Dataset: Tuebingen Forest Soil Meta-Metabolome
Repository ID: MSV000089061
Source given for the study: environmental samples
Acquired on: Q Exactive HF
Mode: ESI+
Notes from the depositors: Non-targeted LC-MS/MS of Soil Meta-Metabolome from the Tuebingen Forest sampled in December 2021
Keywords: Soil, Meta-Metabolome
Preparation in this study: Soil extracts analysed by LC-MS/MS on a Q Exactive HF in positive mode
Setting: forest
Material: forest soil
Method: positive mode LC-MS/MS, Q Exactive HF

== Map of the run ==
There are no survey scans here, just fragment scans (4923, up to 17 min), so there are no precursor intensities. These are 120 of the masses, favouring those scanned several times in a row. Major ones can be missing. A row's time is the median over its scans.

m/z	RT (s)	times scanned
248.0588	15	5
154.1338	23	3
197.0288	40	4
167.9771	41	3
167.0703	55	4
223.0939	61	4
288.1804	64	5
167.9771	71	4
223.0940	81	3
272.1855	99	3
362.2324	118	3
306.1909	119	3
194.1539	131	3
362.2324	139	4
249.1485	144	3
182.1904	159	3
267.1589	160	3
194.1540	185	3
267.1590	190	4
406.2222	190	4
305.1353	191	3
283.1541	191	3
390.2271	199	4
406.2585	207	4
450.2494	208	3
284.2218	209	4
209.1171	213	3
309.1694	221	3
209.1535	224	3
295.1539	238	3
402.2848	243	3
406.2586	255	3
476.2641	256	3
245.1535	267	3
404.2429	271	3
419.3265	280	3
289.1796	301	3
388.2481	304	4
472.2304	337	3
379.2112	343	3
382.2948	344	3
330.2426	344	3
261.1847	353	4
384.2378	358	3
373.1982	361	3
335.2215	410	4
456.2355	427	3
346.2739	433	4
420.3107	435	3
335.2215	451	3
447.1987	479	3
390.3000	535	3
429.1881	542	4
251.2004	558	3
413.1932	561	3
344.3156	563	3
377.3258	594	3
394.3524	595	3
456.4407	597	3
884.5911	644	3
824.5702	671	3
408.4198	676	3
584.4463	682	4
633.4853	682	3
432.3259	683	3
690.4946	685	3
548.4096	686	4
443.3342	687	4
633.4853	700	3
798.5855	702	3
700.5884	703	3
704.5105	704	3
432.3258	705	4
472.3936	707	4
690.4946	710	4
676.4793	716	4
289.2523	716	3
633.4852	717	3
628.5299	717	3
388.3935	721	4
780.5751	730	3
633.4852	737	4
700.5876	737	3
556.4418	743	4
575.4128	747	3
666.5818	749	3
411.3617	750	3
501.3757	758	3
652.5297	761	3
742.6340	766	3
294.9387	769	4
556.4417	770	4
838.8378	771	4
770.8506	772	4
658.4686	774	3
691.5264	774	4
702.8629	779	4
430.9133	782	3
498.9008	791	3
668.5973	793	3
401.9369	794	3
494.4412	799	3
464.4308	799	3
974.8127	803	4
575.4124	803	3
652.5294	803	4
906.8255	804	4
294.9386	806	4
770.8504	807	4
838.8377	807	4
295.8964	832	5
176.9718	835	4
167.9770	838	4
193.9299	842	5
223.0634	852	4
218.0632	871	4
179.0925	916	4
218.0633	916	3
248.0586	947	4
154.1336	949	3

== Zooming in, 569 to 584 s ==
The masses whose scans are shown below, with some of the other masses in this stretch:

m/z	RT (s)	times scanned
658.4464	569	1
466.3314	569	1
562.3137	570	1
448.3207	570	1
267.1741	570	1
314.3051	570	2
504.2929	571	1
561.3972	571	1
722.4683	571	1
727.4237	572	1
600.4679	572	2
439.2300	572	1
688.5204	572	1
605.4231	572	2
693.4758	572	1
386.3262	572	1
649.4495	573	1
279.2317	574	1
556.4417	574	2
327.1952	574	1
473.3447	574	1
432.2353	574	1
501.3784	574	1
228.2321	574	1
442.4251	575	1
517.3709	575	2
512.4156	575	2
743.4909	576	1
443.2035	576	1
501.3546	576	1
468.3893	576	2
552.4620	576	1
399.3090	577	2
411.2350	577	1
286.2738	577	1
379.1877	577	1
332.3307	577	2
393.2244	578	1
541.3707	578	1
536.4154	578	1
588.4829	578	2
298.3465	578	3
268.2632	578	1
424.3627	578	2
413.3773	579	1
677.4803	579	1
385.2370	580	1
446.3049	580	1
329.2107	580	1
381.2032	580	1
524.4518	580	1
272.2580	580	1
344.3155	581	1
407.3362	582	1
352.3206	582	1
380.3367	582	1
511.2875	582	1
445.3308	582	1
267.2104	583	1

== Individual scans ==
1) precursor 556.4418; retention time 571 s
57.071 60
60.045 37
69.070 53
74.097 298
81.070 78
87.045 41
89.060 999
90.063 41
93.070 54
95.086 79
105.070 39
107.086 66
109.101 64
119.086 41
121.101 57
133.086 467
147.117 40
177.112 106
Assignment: The ion is C28H62NO9+.
Peak formulas, by exact mass:
- 177.112: C8H17O4+
- 119.086: C9H11+
- 109.101: C8H13+
- 107.086: C8H11+
- 95.086: C7H11+
- 93.070: C7H9+
- 89.060: C4H9O2+
- 87.045: C4H7O2+
- 81.070: C6H9+
- 69.070: C5H9+
- 57.071: C4H9+

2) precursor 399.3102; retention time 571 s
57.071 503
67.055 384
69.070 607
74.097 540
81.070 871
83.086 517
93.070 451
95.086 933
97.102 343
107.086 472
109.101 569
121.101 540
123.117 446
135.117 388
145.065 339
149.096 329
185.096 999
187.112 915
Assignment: The ion is C23H43O5+. This ion alone may not settle the call.
Peak formulas, by exact mass:
- 187.112: C13H15O+
- 185.096: C13H13O+
- 149.096: C10H13O+
- 145.065: C10H9O+
- 109.101: C8H13+
- 107.086: C8H11+
- 97.102: C7H13+
- 95.086: C7H11+
- 93.070: C7H9+
- 83.086: C6H11+
- 81.070: C6H9+
- 69.070: C5H9+
- 67.055: C5H7+
- 57.071: C4H9+

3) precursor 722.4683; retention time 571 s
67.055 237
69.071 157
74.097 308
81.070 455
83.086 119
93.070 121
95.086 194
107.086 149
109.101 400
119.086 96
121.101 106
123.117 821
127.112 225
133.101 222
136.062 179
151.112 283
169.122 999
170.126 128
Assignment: Tentative composition C36H68NO13+. The call may need more than this one scan.
Peak formulas, by exact mass:
- 169.122: C10H17O2+
- 151.112: C10H15O+
- 127.112: C8H15O+
- 119.086: C9H11+
- 109.101: C8H13+
- 107.086: C8H11+
- 95.086: C7H11+
- 93.070: C7H9+
- 83.086: C6H11+
- 81.070: C6H9+
- 69.071: C5H9+
- 67.055: C5H7+

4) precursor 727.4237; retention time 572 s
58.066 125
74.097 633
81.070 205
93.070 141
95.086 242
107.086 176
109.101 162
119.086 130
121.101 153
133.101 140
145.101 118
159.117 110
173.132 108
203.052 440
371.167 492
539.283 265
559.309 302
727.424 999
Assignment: Fragments with one fitting formula: 119.086 C9H11+, 109.101 C8H13+, 107.086 C8H11+, 95.086 C7H11+, 93.070 C7H9+, 81.070 C6H9+, 74.097 C4H12N+.

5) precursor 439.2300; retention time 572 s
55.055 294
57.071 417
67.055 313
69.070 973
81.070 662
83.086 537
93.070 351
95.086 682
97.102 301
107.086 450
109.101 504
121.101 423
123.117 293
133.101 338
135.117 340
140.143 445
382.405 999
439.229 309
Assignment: Fragments with one fitting formula: 140.143 C9H18N+, 109.101 C8H13+, 107.086 C8H11+, 97.102 C7H13+, 95.086 C7H11+, 93.070 C7H9+, 83.086 C6H11+, 81.070 C6H9+.

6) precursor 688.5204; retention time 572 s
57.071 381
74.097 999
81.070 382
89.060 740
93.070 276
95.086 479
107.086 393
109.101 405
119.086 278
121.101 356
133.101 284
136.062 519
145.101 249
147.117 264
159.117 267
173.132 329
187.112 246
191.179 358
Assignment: Tentative composition C34H74NO12+. A better scan would help confirm this.
Peak formulas, by exact mass:
- 191.179: C14H23+
- 187.112: C13H15O+
- 119.086: C9H11+
- 109.101: C8H13+
- 107.086: C8H11+
- 95.086: C7H11+
- 93.070: C7H9+
- 89.060: C4H9O2+
- 81.070: C6H9+
- 57.071: C4H9+

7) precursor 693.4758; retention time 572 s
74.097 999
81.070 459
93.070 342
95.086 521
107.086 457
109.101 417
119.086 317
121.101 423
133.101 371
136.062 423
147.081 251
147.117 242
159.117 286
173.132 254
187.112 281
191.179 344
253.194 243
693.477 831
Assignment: Tentative composition C34H70NaO12+. This ion alone may not settle the call.
Peak formulas, by exact mass:
- 693.477: precursor
- 191.179: C14H23+
- 187.112: C13H15O+
- 119.086: C9H11+
- 109.101: C8H13+
- 107.086: C8H11+
- 95.086: C7H11+
- 93.070: C7H9+
- 81.070: C6H9+

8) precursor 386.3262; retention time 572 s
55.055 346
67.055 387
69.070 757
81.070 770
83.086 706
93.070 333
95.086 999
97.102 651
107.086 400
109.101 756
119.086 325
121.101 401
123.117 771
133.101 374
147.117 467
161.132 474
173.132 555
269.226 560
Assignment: Tentative composition C22H44NO4+.
Peak formulas, by exact mass:
- 269.226: C20H29+
- 161.132: C12H17+
- 119.086: C9H11+
- 109.101: C8H13+
- 107.086: C8H11+
- 97.102: C7H13+
- 95.086: C7H11+
- 93.070: C7H9+
- 83.086: C6H11+
- 81.070: C6H9+
- 69.070: C5H9+
- 67.055: C5H7+
- 55.055: C4H7+

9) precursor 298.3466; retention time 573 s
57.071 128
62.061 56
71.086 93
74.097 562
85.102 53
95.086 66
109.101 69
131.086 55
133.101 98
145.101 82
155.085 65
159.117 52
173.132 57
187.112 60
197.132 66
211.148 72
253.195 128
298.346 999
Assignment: The ion is C20H44N+.
Peak formulas, by exact mass:
- 298.346: precursor
- 85.102: C6H13+
- 74.097: C4H12N+
- 71.086: C5H11+
- 57.071: C4H9+

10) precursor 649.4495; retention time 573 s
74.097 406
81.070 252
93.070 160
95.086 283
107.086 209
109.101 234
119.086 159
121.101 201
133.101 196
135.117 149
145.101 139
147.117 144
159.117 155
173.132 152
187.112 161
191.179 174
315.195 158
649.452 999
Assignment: Tentative composition C32H66NaO11+. This ion alone may not settle the call.
Peak formulas, by exact mass:
- 649.452: precursor
- 191.179: C14H23+
- 187.112: C13H15O+
- 119.086: C9H11+
- 109.101: C8H13+
- 107.086: C8H11+
- 95.086: C7H11+
- 93.070: C7H9+
- 81.070: C6H9+

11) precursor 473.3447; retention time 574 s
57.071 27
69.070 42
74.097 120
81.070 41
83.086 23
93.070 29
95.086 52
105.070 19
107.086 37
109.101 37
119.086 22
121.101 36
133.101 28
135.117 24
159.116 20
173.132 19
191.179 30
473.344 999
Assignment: Fragments with one fitting formula: 119.086 C9H11+, 109.101 C8H13+, 107.086 C8H11+, 105.070 C8H9+, 95.086 C7H11+, 93.070 C7H9+, 83.086 C6H11+, 81.070 C6H9+, 74.097 C4H12N+, 69.070 C5H9+.

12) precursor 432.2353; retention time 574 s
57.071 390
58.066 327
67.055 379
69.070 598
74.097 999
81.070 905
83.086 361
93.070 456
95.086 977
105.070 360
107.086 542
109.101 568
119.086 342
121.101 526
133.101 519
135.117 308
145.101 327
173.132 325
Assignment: Tentative composition C22H35NNaO6+. This ion alone may not settle the call.
Peak formulas, by exact mass:
- 119.086: C9H11+
- 109.101: C8H13+
- 107.086: C8H11+
- 105.070: C8H9+
- 95.086: C7H11+
- 93.070: C7H9+
- 83.086: C6H11+
- 81.070: C6H9+
- 74.097: C4H12N+
- 69.070: C5H9+
- 67.055: C5H7+
- 58.066: C3H8N+
- 57.071: C4H9+

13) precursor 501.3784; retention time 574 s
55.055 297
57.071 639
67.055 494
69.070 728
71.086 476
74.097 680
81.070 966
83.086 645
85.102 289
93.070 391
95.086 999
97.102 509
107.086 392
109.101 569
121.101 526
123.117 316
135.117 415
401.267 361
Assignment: Fragments with one fitting formula: 109.101 C8H13+, 107.086 C8H11+, 97.102 C7H13+, 95.086 C7H11+, 93.070 C7H9+, 85.102 C6H13+, 83.086 C6H11+, 81.070 C6H9+, 74.097 C4H12N+.

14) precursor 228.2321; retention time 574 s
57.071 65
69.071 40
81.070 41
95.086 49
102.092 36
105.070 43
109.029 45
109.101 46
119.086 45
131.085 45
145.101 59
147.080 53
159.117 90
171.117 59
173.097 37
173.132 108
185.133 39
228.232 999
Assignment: The ion is C14H30NO+.

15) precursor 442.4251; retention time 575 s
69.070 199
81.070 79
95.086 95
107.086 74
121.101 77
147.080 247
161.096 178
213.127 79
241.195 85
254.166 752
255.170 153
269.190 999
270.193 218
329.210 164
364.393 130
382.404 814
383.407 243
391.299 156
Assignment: Tentative composition C27H56NO3+. Some main peaks are unassigned, so the spectrum may be mixed.

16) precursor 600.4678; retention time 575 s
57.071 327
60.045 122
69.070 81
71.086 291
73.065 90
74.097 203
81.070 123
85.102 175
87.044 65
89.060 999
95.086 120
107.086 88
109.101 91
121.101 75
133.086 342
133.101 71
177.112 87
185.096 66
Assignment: The ion is C30H66NO10+. Class: Organooxygen compounds.
Peak formulas, by exact mass:
- 185.096: C13H13O+
- 177.112: C8H17O4+
- 109.101: C8H13+
- 107.086: C8H11+
- 95.086: C7H11+
- 89.060: C4H9O2+
- 87.044: C4H7O2+
- 85.102: C6H13+
- 81.070: C6H9+
- 73.065: C4H9O+
- 71.086: C5H11+
- 69.070: C5H9+
- 57.071: C4H9+

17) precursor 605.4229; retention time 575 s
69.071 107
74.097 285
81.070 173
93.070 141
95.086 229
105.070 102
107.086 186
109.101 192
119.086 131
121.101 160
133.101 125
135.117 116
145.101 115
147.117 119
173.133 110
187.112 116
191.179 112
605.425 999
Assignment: The ion is C30H62NaO10+. This ion alone may not settle the call.
Peak formulas, by exact mass:
- 605.425: precursor
- 191.179: C14H23+
- 187.112: C13H15O+
- 119.086: C9H11+
- 109.101: C8H13+
- 107.086: C8H11+
- 105.070: C8H9+
- 95.086: C7H11+
- 93.070: C7H9+
- 81.070: C6H9+
- 69.071: C5H9+

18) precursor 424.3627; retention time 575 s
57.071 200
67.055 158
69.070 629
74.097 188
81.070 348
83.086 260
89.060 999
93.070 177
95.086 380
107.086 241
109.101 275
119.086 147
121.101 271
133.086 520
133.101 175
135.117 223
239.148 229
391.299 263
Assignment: [M+NH4]+ of C22H46O6; a weak lead is Laureth-5, CCCCCCCCCCCCOCCOCCOCCOCCOCCO or something close to it.
Peak formulas, by exact mass:
- 239.148: C10H23O6+
- 119.086: C9H11+
- 109.101: C8H13+
- 107.086: C8H11+
- 95.086: C7H11+
- 93.070: C7H9+
- 83.086: C6H11+
- 81.070: C6H9+
- 69.070: C5H9+
- 67.055: C5H7+
- 57.071: C4H9+

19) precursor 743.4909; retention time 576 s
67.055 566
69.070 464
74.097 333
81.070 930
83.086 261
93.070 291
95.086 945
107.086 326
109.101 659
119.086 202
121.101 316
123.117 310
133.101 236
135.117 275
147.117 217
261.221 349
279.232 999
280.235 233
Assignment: Fragments with one fitting formula: 119.086 C9H11+, 109.101 C8H13+, 107.086 C8H11+, 95.086 C7H11+, 93.070 C7H9+, 83.086 C6H11+, 81.070 C6H9+, 74.097 C4H12N+.

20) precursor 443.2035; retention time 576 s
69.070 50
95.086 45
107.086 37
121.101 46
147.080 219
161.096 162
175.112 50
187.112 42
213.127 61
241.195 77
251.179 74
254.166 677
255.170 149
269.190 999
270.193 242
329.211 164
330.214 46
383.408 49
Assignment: Fragments with one fitting formula: 161.096 C11H13O+, 69.070 C5H9+.

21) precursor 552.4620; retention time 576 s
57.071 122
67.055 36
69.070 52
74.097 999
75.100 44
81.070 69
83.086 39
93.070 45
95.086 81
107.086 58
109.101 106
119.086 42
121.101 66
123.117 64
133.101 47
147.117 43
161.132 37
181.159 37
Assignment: Candidate ion formulas, none certain: C33H62NO5+, score 0.84. Under C33H62NO5+: peaks explained: 119.086 C9H11+, 109.101 C8H13+, 107.086 C8H11+, 95.086 C7H11+, 93.070 C7H9+, 81.070 C6H9+, 69.070 C5H9+, 57.071 C4H9+.

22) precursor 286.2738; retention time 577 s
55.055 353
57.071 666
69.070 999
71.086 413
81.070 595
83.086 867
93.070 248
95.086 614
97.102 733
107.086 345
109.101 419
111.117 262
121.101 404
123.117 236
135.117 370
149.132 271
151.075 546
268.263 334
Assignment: The ion is C17H36NO2+.
Peak formulas, by exact mass:
- 268.263: C17H34NO+ (H2O lost)
- 149.132: C11H17+
- 111.117: C8H15+
- 109.101: C8H13+
- 107.086: C8H11+
- 97.102: C7H13+
- 95.086: C7H11+
- 93.070: C7H9+
- 83.086: C6H11+
- 81.070: C6H9+
- 71.086: C5H11+
- 69.070: C5H9+
- 57.071: C4H9+
- 55.055: C4H7+

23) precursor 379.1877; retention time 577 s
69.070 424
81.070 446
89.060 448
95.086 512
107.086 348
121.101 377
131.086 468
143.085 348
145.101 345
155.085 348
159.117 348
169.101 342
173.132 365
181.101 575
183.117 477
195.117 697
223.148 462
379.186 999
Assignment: Fragments with one fitting formula: 169.101 C13H13+, 155.085 C12H11+, 143.085 C11H11+, 107.086 C8H11+, 95.086 C7H11+, 89.060 C4H9O2+, 81.070 C6H9+, 69.070 C5H9+. Candidate ion formulas, none certain: C17H32O7P+, score 0.49.

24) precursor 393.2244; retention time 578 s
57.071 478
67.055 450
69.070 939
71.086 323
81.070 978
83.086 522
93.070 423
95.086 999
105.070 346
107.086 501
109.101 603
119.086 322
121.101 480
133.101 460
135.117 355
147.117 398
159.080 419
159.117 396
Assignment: Tentative composition C20H34NaO6+. The call may need more than this one scan.
Peak formulas, by exact mass:
- 159.080: C11H11O+
- 119.086: C9H11+
- 109.101: C8H13+
- 107.086: C8H11+
- 105.070: C8H9+
- 95.086: C7H11+
- 93.070: C7H9+
- 83.086: C6H11+
- 81.070: C6H9+
- 71.086: C5H11+
- 69.070: C5H9+
- 67.055: C5H7+
- 57.071: C4H9+
Possible structures for C20H34O6 [M+Na]+ (probability):
- 6-keto-PGF1a, CCCCCC(O)C=CC1C(O)CC(O)C1CC(=O)CCCCC(=O)O, p=17%
- 19R-Hydroxy-PGE1, CC(O)CCCC(O)C=CC1C(O)CC(=O)C1CCCCCCC(=O)O, p=4%
- O=C(O)CCCCCCC1OC1CCC1OC1CCCCCCC(=O)O, p=3%
- not listed, p=76%

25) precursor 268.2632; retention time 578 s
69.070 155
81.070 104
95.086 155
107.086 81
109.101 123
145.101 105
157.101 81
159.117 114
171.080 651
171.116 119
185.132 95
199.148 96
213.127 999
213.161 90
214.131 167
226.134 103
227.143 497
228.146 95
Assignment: The ion is C17H34NO+. This ion alone may not settle the call. Some main peaks are unassigned, so the spectrum may be mixed.

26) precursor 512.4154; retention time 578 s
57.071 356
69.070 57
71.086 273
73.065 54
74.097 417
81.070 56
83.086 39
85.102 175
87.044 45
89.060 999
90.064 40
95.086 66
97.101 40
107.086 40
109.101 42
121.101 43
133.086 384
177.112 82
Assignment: Tentative composition C26H58NO8+. Class: Organooxygen compounds.
Peak formulas, by exact mass:
- 177.112: C8H17O4+
- 109.101: C8H13+
- 107.086: C8H11+
- 95.086: C7H11+
- 89.060: C4H9O2+
- 87.044: C4H7O2+
- 85.102: C6H13+
- 81.070: C6H9+
- 73.065: C4H9O+
- 71.086: C5H11+
- 69.070: C5H9+
- 57.071: C4H9+

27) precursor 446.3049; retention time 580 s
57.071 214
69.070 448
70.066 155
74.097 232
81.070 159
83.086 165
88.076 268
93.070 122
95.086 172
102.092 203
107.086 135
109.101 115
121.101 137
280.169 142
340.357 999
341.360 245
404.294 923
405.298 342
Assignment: Losses from the precursor: C2H2O to 404.294. Fragments with one fitting formula: 109.101 C8H13+, 107.086 C8H11+, 102.092 C5H12NO+, 95.086 C7H11+, 93.070 C7H9+, 88.076 C4H10NO+, 83.086 C6H11+, 81.070 C6H9+, 74.097 C4H12N+, 70.066 C4H8N+.

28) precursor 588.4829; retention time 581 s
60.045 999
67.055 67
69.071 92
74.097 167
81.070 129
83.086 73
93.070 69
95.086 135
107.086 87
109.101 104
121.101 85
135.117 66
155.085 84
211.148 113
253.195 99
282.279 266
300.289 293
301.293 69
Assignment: Tentative composition C33H66NO7+.
Peak formulas, by exact mass:
- 300.289: C18H38NO2+
- 282.279: C18H36NO+
- 253.195: C19H25+
- 211.148: C16H19+
- 155.085: C12H11+
- 109.101: C8H13+
- 107.086: C8H11+
- 95.086: C7H11+
- 93.070: C7H9+
- 83.086: C6H11+
- 81.070: C6H9+
- 74.097: C4H12N+
- 69.071: C5H9+
- 67.055: C5H7+
- 60.045: C2H6NO+

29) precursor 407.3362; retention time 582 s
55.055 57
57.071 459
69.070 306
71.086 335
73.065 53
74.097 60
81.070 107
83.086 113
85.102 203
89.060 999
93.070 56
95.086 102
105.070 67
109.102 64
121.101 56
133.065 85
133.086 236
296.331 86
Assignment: Elutes with scan 18, and the two masses fit one molecule, C22H46O6, as [M+NH4]+ there and [M+H]+ here. Likely Laureth-5, CCCCCCCCCCCCOCCOCCOCCOCCOCCO or a close isomer (C22H46O6, [M+H]+). Class: Organooxygen compounds.
Peak formulas, by exact mass:
- 133.065: C9H9O+
- 109.102: C8H13+
- 105.070: C8H9+
- 95.086: C7H11+
- 93.070: C7H9+
- 85.102: C6H13+
- 83.086: C6H11+
- 81.070: C6H9+
- 73.065: C4H9O+
- 71.086: C5H11+
- 69.070: C5H9+
- 57.071: C4H9+
- 55.055: C4H7+

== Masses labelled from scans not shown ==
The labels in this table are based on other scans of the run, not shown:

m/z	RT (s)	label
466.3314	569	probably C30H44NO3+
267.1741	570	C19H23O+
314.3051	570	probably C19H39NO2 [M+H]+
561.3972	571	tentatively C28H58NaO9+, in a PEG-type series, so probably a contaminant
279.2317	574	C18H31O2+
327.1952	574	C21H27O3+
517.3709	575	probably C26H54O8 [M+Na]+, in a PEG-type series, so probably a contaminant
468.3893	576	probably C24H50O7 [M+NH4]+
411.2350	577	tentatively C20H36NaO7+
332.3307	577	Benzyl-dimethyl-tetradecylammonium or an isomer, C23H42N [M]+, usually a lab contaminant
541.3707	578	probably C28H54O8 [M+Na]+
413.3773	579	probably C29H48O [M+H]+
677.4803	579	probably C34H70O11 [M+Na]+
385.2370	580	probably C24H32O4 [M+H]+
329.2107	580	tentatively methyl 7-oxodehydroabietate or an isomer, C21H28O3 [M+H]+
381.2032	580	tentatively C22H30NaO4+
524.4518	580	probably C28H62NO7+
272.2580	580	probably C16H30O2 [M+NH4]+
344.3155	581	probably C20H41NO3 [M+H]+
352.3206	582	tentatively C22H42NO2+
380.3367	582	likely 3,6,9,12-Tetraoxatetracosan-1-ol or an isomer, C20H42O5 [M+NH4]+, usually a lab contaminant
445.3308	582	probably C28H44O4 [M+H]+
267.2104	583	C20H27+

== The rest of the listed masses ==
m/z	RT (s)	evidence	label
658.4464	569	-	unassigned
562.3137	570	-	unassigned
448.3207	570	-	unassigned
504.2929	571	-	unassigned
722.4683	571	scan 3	tentatively C36H68NO13+
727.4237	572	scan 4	unassigned
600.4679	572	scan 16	C30H66NO10+
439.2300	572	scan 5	unassigned
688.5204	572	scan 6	tentatively C34H74NO12+
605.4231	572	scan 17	probably C30H62NaO10+, in a PEG-type series, so probably a contaminant
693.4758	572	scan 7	tentatively C34H70NaO12+, in a PEG-type series, so probably a contaminant
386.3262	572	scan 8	tentatively C22H44NO4+
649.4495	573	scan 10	tentatively C32H66NaO11+, in a PEG-type series, so probably a contaminant
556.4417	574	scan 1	C28H62NO9+
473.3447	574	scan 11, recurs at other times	unassigned (perhaps background, or a peak's tail)
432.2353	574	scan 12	tentatively C22H35NNaO6+
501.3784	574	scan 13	unassigned
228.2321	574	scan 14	probably C14H30NO+
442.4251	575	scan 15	tentatively C27H56NO3+ (the spectrum may be mixed)
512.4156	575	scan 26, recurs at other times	tentatively C26H58NO8+ (perhaps background, or a peak's tail)
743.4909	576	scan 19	unassigned
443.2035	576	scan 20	unassigned
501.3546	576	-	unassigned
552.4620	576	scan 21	unassigned
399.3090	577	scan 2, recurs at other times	probably C23H43O5+ (perhaps background, or a peak's tail)
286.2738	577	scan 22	C17H36NO2+
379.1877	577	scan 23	unassigned
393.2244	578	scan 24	tentatively C20H34NaO6+
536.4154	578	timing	probably [M+NH4]+ of the molecule that gives 541.3707 (C28H54O8)
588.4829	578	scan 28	tentatively C33H66NO7+
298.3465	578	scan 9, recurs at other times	C20H44N+ (perhaps background, or a peak's tail)
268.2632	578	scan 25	probably C17H34NO+ (the spectrum may be mixed)
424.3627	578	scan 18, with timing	probably [M+NH4]+ of the molecule that gives 407.3362 (likely Laureth-5 or an isomer), usually a lab contaminant
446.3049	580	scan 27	unassigned
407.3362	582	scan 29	likely Laureth-5 or an isomer, C22H46O6 [M+H]+, usually a lab contaminant
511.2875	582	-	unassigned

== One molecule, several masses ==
- At 578 s, 2 masses probably come from one molecule, C28H54O8: 541.3707 [M+Na]+ and 536.4154 [M+NH4]+.
- At 582 s, 2 masses probably come from one molecule, likely Laureth-5 or an isomer (C22H46O6), usually a lab contaminant: 407.3362 [M+H]+ and 424.3627 [M+NH4]+.